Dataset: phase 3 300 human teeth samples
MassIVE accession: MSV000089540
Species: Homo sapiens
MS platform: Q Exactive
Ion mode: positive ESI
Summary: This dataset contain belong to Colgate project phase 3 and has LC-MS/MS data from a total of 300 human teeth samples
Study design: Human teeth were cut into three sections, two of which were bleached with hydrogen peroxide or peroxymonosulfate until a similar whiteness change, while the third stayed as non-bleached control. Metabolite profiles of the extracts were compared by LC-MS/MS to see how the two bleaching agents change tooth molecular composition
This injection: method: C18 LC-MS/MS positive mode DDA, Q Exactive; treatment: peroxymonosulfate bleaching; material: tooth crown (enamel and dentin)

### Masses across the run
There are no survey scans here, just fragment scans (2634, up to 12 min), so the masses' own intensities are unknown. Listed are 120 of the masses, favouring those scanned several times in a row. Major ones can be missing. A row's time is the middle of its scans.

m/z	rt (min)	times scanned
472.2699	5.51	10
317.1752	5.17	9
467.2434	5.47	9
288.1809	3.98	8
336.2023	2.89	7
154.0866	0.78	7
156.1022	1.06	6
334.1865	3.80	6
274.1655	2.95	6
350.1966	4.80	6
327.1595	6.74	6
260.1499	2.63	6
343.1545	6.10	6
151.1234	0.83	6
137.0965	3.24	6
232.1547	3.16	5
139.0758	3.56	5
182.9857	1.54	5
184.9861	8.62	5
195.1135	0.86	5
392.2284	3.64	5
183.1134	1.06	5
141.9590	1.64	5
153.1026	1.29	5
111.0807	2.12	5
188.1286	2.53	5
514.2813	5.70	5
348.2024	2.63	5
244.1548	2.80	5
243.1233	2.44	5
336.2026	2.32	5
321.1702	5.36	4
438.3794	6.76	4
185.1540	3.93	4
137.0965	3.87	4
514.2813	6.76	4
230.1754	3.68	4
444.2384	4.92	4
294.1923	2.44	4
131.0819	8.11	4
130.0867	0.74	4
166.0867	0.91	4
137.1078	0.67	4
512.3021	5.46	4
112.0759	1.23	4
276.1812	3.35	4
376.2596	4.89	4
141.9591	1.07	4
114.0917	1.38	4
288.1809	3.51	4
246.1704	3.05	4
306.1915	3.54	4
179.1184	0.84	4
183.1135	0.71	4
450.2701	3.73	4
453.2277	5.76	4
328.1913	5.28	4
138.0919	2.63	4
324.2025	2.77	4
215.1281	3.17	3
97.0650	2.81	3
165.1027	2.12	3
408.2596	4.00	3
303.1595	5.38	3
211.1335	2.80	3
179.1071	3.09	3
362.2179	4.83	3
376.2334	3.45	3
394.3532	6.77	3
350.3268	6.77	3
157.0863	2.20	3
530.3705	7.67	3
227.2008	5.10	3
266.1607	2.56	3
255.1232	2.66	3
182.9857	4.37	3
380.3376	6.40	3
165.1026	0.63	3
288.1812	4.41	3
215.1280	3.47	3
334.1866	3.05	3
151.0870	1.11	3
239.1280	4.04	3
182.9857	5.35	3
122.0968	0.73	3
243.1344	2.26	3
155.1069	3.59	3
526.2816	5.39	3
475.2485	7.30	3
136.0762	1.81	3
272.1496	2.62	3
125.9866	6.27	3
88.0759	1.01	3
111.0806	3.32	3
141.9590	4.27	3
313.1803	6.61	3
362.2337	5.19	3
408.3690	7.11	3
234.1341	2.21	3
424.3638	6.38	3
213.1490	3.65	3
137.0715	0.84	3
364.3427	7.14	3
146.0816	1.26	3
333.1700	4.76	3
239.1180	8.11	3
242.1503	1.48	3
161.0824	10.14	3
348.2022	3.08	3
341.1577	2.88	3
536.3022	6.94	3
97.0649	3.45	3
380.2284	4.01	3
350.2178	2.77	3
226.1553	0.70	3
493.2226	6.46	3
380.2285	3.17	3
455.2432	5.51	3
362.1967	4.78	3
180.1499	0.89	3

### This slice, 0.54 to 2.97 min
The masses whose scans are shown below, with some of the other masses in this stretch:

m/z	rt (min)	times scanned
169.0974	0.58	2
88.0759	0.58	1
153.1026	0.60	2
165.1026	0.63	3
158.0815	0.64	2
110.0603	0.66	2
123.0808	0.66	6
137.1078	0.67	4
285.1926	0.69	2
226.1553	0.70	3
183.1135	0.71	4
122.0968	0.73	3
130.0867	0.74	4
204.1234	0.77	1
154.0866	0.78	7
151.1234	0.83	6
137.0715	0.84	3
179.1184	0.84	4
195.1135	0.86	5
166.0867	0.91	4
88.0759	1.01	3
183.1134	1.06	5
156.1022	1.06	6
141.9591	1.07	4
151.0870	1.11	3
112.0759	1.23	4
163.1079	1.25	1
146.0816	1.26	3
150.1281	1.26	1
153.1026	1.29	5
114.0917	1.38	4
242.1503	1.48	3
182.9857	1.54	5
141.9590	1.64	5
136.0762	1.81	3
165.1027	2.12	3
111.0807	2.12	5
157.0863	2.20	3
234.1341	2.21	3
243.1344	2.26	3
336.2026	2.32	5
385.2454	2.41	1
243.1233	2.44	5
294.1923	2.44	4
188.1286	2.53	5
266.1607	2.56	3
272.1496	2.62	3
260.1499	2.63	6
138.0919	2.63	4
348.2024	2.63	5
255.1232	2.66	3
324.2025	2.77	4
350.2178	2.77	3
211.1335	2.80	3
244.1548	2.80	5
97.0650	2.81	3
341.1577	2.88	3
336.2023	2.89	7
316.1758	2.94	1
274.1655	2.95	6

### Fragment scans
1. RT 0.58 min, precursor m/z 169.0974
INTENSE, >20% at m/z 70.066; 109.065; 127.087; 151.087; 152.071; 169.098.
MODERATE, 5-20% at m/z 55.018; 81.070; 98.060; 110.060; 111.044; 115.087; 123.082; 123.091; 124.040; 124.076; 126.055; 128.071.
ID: Composition C8H13N2O2+; not identified further.
Peak assignments:
  m/z 169.098 C8H13N2O2+ precursor
  m/z 152.071 C8H10NO2+ loss of NH3
  m/z 151.087 C8H11N2O+ loss of H2O
  m/z 128.071 C6H10NO2+ loss of C2H3N
  m/z 127.087 C6H11N2O+ loss of C2H2O
  m/z 126.055 C6H8NO2+ loss of C2H5N
  m/z 124.076 C7H10NO+ loss of CH3NO
  m/z 124.040 C6H6NO2+ loss of C2H7N
  m/z 115.087 C5H11N2O+ loss of C3H2O
  m/z 111.044 C6H7O2+ loss of C2H6N2
  m/z 110.060 C6H8NO+ loss of C2H5NO
  m/z 109.065 C7H9O+ loss of CH4N2O
  m/z 98.060 C5H8NO+ loss of C3H5NO
  m/z 81.070 C6H9+ loss of C2H4N2O2
  m/z 70.066 C4H8N+ loss of C4H5NO2
  m/z 55.018 C3H3O+

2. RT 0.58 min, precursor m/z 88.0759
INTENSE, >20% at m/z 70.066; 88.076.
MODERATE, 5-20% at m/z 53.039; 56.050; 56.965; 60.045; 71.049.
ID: Composition C4H10NO+; not identified further.
Peak assignments:
  m/z 88.076 C4H10NO+ precursor
  m/z 71.049 C4H7O+ loss of NH3
  m/z 70.066 C4H8N+ loss of H2O
  m/z 60.045 C2H6NO+ loss of C2H4
  m/z 56.050 C3H6N+ loss of CH4O
  m/z 53.039 C4H5+ loss of H2O + NH3

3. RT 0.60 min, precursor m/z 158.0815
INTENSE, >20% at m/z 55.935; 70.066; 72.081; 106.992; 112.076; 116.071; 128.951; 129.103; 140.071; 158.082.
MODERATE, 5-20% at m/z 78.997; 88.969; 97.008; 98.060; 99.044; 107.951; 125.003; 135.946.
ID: C7H12NO3+; most likely C7H11NO3 as [M+H]+. No structure assigned.
Peak assignments:
  m/z 158.082 C7H12NO3+ precursor
  m/z 140.071 C7H10NO2+ loss of H2O
  m/z 116.071 C5H10NO2+ loss of C2H2O
  m/z 112.076 C6H10NO+ loss of CH2O2
  m/z 99.044 C5H7O2+ loss of C2H5NO
  m/z 98.060 C5H8NO+ loss of C2H4O2
  m/z 72.081 C4H10N+ loss of C3H2O3
  m/z 70.066 C4H8N+ loss of C3H4O3
Ranked candidates for C7H11NO3 [M+H]+:
  0.46 N-acetylproline, CC(=O)N1CCCC1C(=O)O
  0.54 other

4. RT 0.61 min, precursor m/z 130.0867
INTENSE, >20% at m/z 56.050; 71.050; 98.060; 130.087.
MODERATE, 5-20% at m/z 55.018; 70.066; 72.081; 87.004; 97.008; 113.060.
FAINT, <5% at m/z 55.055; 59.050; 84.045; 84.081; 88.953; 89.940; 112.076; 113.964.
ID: Composition C6H12NO2+; not identified further.
Peak assignments:
  m/z 130.087 C6H12NO2+ precursor
  m/z 113.060 C6H9O2+ loss of NH3
  m/z 98.060 C5H8NO+ loss of CH4O
  m/z 84.081 C5H10N+ loss of CH2O2
  m/z 72.081 C4H10N+ loss of C2H2O2
  m/z 71.050 C4H7O+ loss of C2H5NO
  m/z 70.066 C4H8N+ loss of C2H4O2
  m/z 56.050 C3H6N+ loss of C3H6O2
  m/z 55.018 C3H3O+ loss of C3H9NO

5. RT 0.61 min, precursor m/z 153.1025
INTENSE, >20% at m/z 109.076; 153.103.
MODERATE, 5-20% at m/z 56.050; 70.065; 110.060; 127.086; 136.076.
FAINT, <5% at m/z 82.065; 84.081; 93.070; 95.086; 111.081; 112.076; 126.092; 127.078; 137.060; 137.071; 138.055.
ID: Composition C8H13N2O+; not identified further.
Peak assignments:
  m/z 153.103 C8H13N2O+ precursor
  m/z 137.071 C7H9N2O+ loss of CH4
  m/z 136.076 C8H10NO+ loss of NH3
  m/z 127.086 C6H11N2O+ loss of C2H2
  m/z 126.092 C7H12NO+ loss of HCN
  m/z 112.076 C6H10NO+ loss of C2H3N
  m/z 110.060 C6H8NO+ loss of C2H5N
  m/z 109.076 C6H9N2+ loss of C2H4O
  m/z 95.086 C7H11+ loss of CH2N2O
  m/z 84.081 C5H10N+ loss of C3H3NO
  m/z 82.065 C5H8N+ loss of C3H5NO
  m/z 70.065 C4H8N+ loss of C4H5NO
  m/z 56.050 C3H6N+ loss of C5H7NO

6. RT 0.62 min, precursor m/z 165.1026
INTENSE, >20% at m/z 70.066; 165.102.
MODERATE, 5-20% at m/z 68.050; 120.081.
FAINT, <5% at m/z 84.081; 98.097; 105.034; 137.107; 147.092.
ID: Composition C9H13N2O+; not identified further.
Peak assignments:
  m/z 165.102 C9H13N2O+ precursor
  m/z 120.081 C8H10N+ loss of CH3NO
  m/z 70.066 C4H8N+ loss of C5H5NO
  m/z 68.050 C4H6N+ loss of C5H7NO

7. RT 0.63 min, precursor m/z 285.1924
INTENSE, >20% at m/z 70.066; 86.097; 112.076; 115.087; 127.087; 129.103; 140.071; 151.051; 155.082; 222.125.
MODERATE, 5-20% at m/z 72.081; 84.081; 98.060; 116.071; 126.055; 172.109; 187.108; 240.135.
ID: C13H25N4O3+; most likely C13H24N4O3 as [M+H]+. No structure assigned.
Peak assignments:
  m/z 240.135 C11H18N3O3+ loss of C2H7N
  m/z 222.125 C11H16N3O2+
  m/z 187.108 C8H15N2O3+ loss of C5H10N2
  m/z 172.109 C7H14N3O2+
  m/z 155.082 C7H11N2O2+
  m/z 151.051 C7H7N2O2+
  m/z 140.071 C7H10NO2+
  m/z 129.103 C6H13N2O+
  m/z 127.087 C6H11N2O+
  m/z 126.055 C6H8NO2+
  m/z 116.071 C5H10NO2+
  m/z 115.087 C5H11N2O+
  m/z 112.076 C6H10NO+
  m/z 98.060 C5H8NO+
  m/z 86.097 C5H12N+
  m/z 84.081 C5H10N+
  m/z 72.081 C4H10N+
  m/z 70.066 C4H8N+

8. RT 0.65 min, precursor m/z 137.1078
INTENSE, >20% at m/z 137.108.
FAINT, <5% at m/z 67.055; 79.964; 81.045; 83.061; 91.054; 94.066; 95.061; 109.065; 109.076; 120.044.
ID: C8H13N2+; most likely C8H12N2 as [M+H]+. No structure assigned.
Peak assignments:
  m/z 137.108 C8H13N2+ precursor
  m/z 109.076 C6H9N2+ loss of C2H4
  m/z 95.061 C5H7N2+ loss of C3H6
  m/z 94.066 C6H8N+ loss of C2H5N
  m/z 91.054 C7H7+ loss of CH6N2
  m/z 83.061 C4H7N2+ loss of C4H6
  m/z 81.045 C4H5N2+ loss of C4H8
  m/z 67.055 C5H7+ loss of C3H6N2
Ranked candidates for C8H12N2 [M+H]+:
  0.09 6,7,8,9-tetrahydro-4H-pyrido[1,2-a]pyrimidine, C1=CN=C2CCCCN2C1
  0.04 1,4,5,6,7,8-hexahydrocyclohepta[d]imidazole, c1nc2c([nH]1)CCCCC2
  0.03 3-methyl-4,5,6,7-tetrahydro-2H-indazole, Cc1[nH]nc2c1CCCC2
  0.84 other

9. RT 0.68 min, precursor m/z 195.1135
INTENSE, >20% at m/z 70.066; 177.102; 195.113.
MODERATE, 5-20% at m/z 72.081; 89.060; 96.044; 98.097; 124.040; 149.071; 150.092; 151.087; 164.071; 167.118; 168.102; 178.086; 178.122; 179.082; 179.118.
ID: Composition C10H15N2O2+; not identified further.
Peak assignments:
  m/z 195.113 C10H15N2O2+ precursor
  m/z 179.082 C9H11N2O2+ loss of CH4
  m/z 178.086 C10H12NO2+ loss of NH3
  m/z 177.102 C10H13N2O+ loss of H2O
  m/z 168.102 C9H14NO2+ loss of HCN
  m/z 167.118 C9H15N2O+ loss of CO
  m/z 164.071 C9H10NO2+ loss of CH5N
  m/z 151.087 C8H11N2O+ loss of C2H4O
  m/z 150.092 C9H12NO+ loss of CH3NO
  m/z 149.071 C8H9N2O+ loss of C2H6O
  m/z 124.040 C6H6NO2+ loss of C4H9N
  m/z 98.097 C6H12N+ loss of C4H3NO2
  m/z 96.044 C5H6NO+ loss of C5H9NO
  m/z 72.081 C4H10N+
  m/z 70.066 C4H8N+

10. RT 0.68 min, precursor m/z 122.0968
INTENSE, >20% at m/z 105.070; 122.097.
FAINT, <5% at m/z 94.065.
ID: Composition C8H12N+; not identified further. Likely class: Benzene and substituted derivatives.
Peak assignments:
  m/z 122.097 C8H12N+ precursor
  m/z 105.070 C8H9+ loss of NH3

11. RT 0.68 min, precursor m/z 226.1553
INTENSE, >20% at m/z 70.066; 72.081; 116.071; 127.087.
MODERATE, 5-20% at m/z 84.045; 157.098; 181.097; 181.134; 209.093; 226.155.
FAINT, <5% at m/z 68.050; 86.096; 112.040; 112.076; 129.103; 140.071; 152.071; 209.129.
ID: Composition C11H20N3O2+; not identified further.
Peak assignments:
  m/z 226.155 C11H20N3O2+ precursor
  m/z 181.134 C10H17N2O+ loss of CH3NO
  m/z 181.097 C9H13N2O2+ loss of C2H7N
  m/z 157.098 C7H13N2O2+ loss of C4H7N
  m/z 129.103 C6H13N2O+ loss of C5H7NO
  m/z 127.087 C6H11N2O+ loss of C5H9NO
  m/z 116.071 C5H10NO2+
  m/z 84.045 C4H6NO+
  m/z 72.081 C4H10N+
  m/z 70.066 C4H8N+

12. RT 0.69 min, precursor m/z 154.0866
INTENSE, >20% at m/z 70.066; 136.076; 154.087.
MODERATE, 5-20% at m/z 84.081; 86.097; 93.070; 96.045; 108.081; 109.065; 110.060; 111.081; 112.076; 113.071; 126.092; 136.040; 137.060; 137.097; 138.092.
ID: Composition C8H12NO2+; not identified further.
Peak assignments:
  m/z 154.087 C8H12NO2+ precursor
  m/z 137.060 C8H9O2+ loss of NH3
  m/z 136.076 C8H10NO+ loss of H2O
  m/z 126.092 C7H12NO+ loss of CO
  m/z 112.076 C6H10NO+ loss of C2H2O
  m/z 111.081 C7H11O+ loss of HNCO
  m/z 110.060 C6H8NO+ loss of C2H4O
  m/z 109.065 C7H9O+ loss of CH3NO
  m/z 108.081 C7H10N+ loss of CH2O2
  m/z 96.045 C5H6NO+ loss of C3H6O
  m/z 93.070 C7H9+ loss of CH3NO2
  m/z 84.081 C5H10N+ loss of C3H2O2
  m/z 70.066 C4H8N+ loss of C4H4O2

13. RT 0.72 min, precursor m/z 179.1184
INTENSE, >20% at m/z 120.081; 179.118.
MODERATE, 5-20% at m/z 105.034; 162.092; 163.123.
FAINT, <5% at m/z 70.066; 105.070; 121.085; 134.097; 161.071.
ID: Composition C10H15N2O+; not identified further.
Peak assignments:
  m/z 179.118 C10H15N2O+ precursor
  m/z 162.092 C10H12NO+ loss of NH3
  m/z 134.097 C9H12N+ loss of CH3NO
  m/z 120.081 C8H10N+ loss of C2H5NO
  m/z 105.034 C7H5O+ loss of C3H10N2

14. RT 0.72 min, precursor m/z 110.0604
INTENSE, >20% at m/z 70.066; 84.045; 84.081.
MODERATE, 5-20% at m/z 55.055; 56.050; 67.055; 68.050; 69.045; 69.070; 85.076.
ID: Composition C6H8NO+; not identified further.
Peak assignments:
  m/z 84.045 C4H6NO+ loss of C2H2
  m/z 68.050 C4H6N+ loss of C2H2O
  m/z 67.055 C5H7+ loss of HNCO
  m/z 56.050 C3H6N+ loss of C3H2O
  m/z 55.055 C4H7+ loss of C2HNO

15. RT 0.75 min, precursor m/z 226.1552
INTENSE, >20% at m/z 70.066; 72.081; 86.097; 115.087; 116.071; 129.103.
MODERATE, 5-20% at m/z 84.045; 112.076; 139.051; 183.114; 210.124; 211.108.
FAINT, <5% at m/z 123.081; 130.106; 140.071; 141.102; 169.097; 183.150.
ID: Composition C11H20N3O2+; not identified further.
Peak assignments:
  m/z 210.124 C10H16N3O2+ loss of CH4
  m/z 183.150 C10H19N2O+ loss of HNCO
  m/z 183.114 C9H15N2O2+ loss of C2H5N
  m/z 139.051 C6H7N2O2+ loss of C5H13N
  m/z 129.103 C6H13N2O+ loss of C5H7NO
  m/z 116.071 C5H10NO2+
  m/z 115.087 C5H11N2O+
  m/z 112.076 C6H10NO+
  m/z 86.097 C5H12N+
  m/z 84.045 C4H6NO+
  m/z 72.081 C4H10N+
  m/z 70.066 C4H8N+

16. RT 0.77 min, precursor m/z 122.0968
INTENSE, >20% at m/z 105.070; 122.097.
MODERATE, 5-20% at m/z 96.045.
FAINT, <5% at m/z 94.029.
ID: Composition C8H12N+; not identified further.
Peak assignments:
  m/z 122.097 C8H12N+ precursor
  m/z 105.070 C8H9+ loss of NH3

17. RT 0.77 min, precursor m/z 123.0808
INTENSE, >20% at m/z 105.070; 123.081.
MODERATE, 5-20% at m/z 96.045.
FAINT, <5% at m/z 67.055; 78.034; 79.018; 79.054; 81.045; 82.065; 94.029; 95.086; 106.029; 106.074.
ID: C8H11O+; most likely C8H10O as [M+H]+. No structure assigned.
Peak assignments:
  m/z 105.070 C8H9+ loss of H2O
  m/z 95.086 C7H11+ loss of CO
  m/z 79.054 C6H7+ loss of C2H4O
  m/z 79.018 C5H3O+ loss of C3H8
  m/z 67.055 C5H7+ loss of C3H4O

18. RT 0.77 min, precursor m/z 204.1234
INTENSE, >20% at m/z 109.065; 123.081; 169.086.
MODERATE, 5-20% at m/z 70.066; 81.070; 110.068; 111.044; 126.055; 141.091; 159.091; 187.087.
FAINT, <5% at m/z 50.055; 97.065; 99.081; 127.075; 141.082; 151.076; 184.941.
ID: C9H18NO4+; most likely C9H14O4 as [M+NH4]+. No structure assigned. Likely class: Lactones.
Peak assignments:
  m/z 169.086 C9H13O3+ loss of H2O + NH3
  m/z 141.091 C8H13O2+ loss of CH5NO2
  m/z 111.044 C6H7O2+
  m/z 109.065 C7H9O+
  m/z 81.070 C6H9+
Ranked candidates for C9H14O4 [M+NH4]+:
  0.06 3-(2,2-dimethyl-5-oxooxolan-3-yl)propanoic acid, CC1(C)OC(=O)CC1CCC(=O)O
  0.04 3-hydroxy-5,5-dimethyl-3-(2-oxopropyl)oxolan-2-one, CC(=O)CC1(O)CC(C)(C)OC1=O
  0.90 other

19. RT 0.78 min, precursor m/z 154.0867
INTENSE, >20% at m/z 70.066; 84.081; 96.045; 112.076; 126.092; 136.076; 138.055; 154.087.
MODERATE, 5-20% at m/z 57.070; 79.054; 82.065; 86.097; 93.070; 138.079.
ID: Composition C8H12NO2+; not identified further.
Peak assignments:
  m/z 154.087 C8H12NO2+ precursor
  m/z 138.055 C7H8NO2+ loss of CH4
  m/z 136.076 C8H10NO+ loss of H2O
  m/z 126.092 C7H12NO+ loss of CO
  m/z 112.076 C6H10NO+ loss of C2H2O
  m/z 96.045 C5H6NO+ loss of C3H6O
  m/z 93.070 C7H9+ loss of CH3NO2
  m/z 84.081 C5H10N+ loss of C3H2O2
  m/z 82.065 C5H8N+ loss of C3H4O2
  m/z 79.054 C6H7+ loss of C2H5NO2
  m/z 70.066 C4H8N+ loss of C4H4O2
  m/z 57.070 C4H9+ loss of C4H3NO2

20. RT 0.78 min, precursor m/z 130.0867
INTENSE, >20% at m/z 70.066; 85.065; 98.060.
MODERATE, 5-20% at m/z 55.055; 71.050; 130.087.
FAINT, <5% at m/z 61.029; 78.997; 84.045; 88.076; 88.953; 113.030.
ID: Composition C6H12NO2+; not identified further. Possibly formed in the source.
Peak assignments:
  m/z 130.087 C6H12NO2+ precursor
  m/z 98.060 C5H8NO+ loss of CH4O
  m/z 85.065 C5H9O+ loss of CH3NO
  m/z 71.050 C4H7O+ loss of C2H5NO
  m/z 70.066 C4H8N+ loss of C2H4O2
  m/z 55.055 C4H7+ loss of C2H5NO2

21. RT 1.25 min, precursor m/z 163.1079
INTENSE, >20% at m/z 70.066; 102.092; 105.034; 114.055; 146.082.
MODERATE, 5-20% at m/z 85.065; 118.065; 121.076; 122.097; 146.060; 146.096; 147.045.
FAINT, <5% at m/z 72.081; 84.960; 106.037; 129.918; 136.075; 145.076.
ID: Composition C6H15N2O3+; not identified further.
Peak assignments:
  m/z 146.082 C6H12NO3+ loss of NH3
  m/z 114.055 C5H8NO2+
  m/z 102.092 C5H12NO+ loss of CH3NO2
  m/z 85.065 C5H9O+ loss of CH6N2O2
  m/z 72.081 C4H10N+ loss of C2H5NO3
  m/z 70.066 C4H8N+ loss of C2H7NO3

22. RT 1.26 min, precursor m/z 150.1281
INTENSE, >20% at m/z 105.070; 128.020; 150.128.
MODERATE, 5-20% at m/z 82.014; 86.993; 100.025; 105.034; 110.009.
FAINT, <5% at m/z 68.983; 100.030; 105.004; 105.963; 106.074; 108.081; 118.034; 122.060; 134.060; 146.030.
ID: Composition C10H16N+; not identified further.
Peak assignments:
  m/z 150.128 C10H16N+ precursor
  m/z 105.070 C8H9+ loss of C2H7N

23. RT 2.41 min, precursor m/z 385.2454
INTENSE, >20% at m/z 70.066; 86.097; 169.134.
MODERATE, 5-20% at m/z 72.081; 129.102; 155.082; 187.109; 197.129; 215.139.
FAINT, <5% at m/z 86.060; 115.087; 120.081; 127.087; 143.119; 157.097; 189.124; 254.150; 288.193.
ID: C18H33N4O5+; most likely C18H32N4O5 as [M+H]+. No structure assigned. Likely class: Polypeptides.
Peak assignments:
  m/z 215.139 C10H19N2O3+
  m/z 197.129 C10H17N2O2+
  m/z 187.109 C8H15N2O3+
  m/z 169.134 C9H17N2O+
  m/z 155.082 C7H11N2O2+
  m/z 129.102 C6H13N2O+
  m/z 127.087 C6H11N2O+
  m/z 120.081 C8H10N+
  m/z 115.087 C5H11N2O+
  m/z 86.097 C5H12N+
  m/z 86.060 C4H8NO+
  m/z 72.081 C4H10N+
  m/z 70.066 C4H8N+

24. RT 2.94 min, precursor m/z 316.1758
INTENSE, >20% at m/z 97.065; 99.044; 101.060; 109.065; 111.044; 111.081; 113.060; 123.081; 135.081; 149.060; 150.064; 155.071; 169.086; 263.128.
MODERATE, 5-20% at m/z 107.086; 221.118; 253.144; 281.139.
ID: C15H26NO6+; most likely C15H22O6 as [M+NH4]+. No structure assigned.
Peak assignments:
  m/z 281.139 C15H21O5+ loss of H2O + NH3
  m/z 263.128 C15H19O4+ loss of 2 H2O + NH3
  m/z 253.144 C14H21O4+ loss of CH5NO2
  m/z 221.118 C13H17O3+
  m/z 169.086 C9H13O3+
  m/z 155.071 C8H11O3+
  m/z 149.060 C9H9O2+
  m/z 135.081 C9H11O+
  m/z 113.060 C6H9O2+
  m/z 111.081 C7H11O+
  m/z 111.044 C6H7O2+
  m/z 109.065 C7H9O+
  m/z 107.086 C8H11+
  m/z 101.060 C5H9O2+
  m/z 99.044 C5H7O2+
  m/z 97.065 C6H9O+

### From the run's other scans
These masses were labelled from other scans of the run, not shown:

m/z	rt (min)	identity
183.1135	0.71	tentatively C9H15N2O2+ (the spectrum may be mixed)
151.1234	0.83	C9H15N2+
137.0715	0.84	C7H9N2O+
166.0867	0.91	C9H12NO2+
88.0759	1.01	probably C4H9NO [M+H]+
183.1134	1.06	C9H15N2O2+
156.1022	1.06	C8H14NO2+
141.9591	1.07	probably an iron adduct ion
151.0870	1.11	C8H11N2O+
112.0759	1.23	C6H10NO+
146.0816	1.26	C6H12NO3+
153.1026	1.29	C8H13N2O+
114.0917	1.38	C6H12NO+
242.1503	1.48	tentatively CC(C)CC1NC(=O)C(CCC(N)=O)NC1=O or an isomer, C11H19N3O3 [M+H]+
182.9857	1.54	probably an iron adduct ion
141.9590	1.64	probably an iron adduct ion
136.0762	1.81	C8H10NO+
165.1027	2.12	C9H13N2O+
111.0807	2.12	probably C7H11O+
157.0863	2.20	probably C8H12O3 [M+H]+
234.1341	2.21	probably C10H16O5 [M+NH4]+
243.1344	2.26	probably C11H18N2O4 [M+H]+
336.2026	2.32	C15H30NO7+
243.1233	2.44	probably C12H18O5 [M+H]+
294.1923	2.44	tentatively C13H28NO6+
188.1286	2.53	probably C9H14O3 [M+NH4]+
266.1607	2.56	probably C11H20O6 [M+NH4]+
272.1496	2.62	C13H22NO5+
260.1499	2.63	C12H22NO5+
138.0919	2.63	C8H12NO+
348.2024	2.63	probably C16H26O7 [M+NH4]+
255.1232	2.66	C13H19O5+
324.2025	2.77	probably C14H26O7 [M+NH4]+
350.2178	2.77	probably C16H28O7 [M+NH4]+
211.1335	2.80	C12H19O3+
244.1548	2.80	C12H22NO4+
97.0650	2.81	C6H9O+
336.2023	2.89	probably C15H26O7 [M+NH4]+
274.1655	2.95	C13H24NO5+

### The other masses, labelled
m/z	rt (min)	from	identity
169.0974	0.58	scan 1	C8H13N2O2+
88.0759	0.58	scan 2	C4H10NO+
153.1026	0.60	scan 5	C8H13N2O+
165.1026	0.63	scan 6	C9H13N2O+
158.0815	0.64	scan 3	probably C7H11NO3 [M+H]+
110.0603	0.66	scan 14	C6H8NO+
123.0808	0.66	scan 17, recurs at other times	probably C8H10O [M+H]+ (perhaps background, or a peak's tail)
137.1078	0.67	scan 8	probably C8H12N2 [M+H]+
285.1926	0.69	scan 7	probably C13H24N4O3 [M+H]+
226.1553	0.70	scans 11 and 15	C11H20N3O2+
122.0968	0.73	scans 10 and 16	C8H12N+
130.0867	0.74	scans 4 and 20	C6H12NO2+
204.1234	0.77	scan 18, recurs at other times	probably C9H14O4 [M+NH4]+ (perhaps background, or a peak's tail)
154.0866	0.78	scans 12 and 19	C8H12NO2+
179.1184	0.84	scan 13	C10H15N2O+
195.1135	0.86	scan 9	C10H15N2O2+
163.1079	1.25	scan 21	C6H15N2O3+
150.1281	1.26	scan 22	C10H16N+
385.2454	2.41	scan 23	probably C18H32N4O5 [M+H]+
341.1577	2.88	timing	probably [M+Na]+ of the molecule that gives 336.2023 (C15H26O7)
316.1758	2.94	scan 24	probably C15H22O6 [M+NH4]+

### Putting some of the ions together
- At 2.89 min, 2 masses probably come from one molecule, C15H26O7: 336.2023 [M+NH4]+ and 341.1577 [M+Na]+.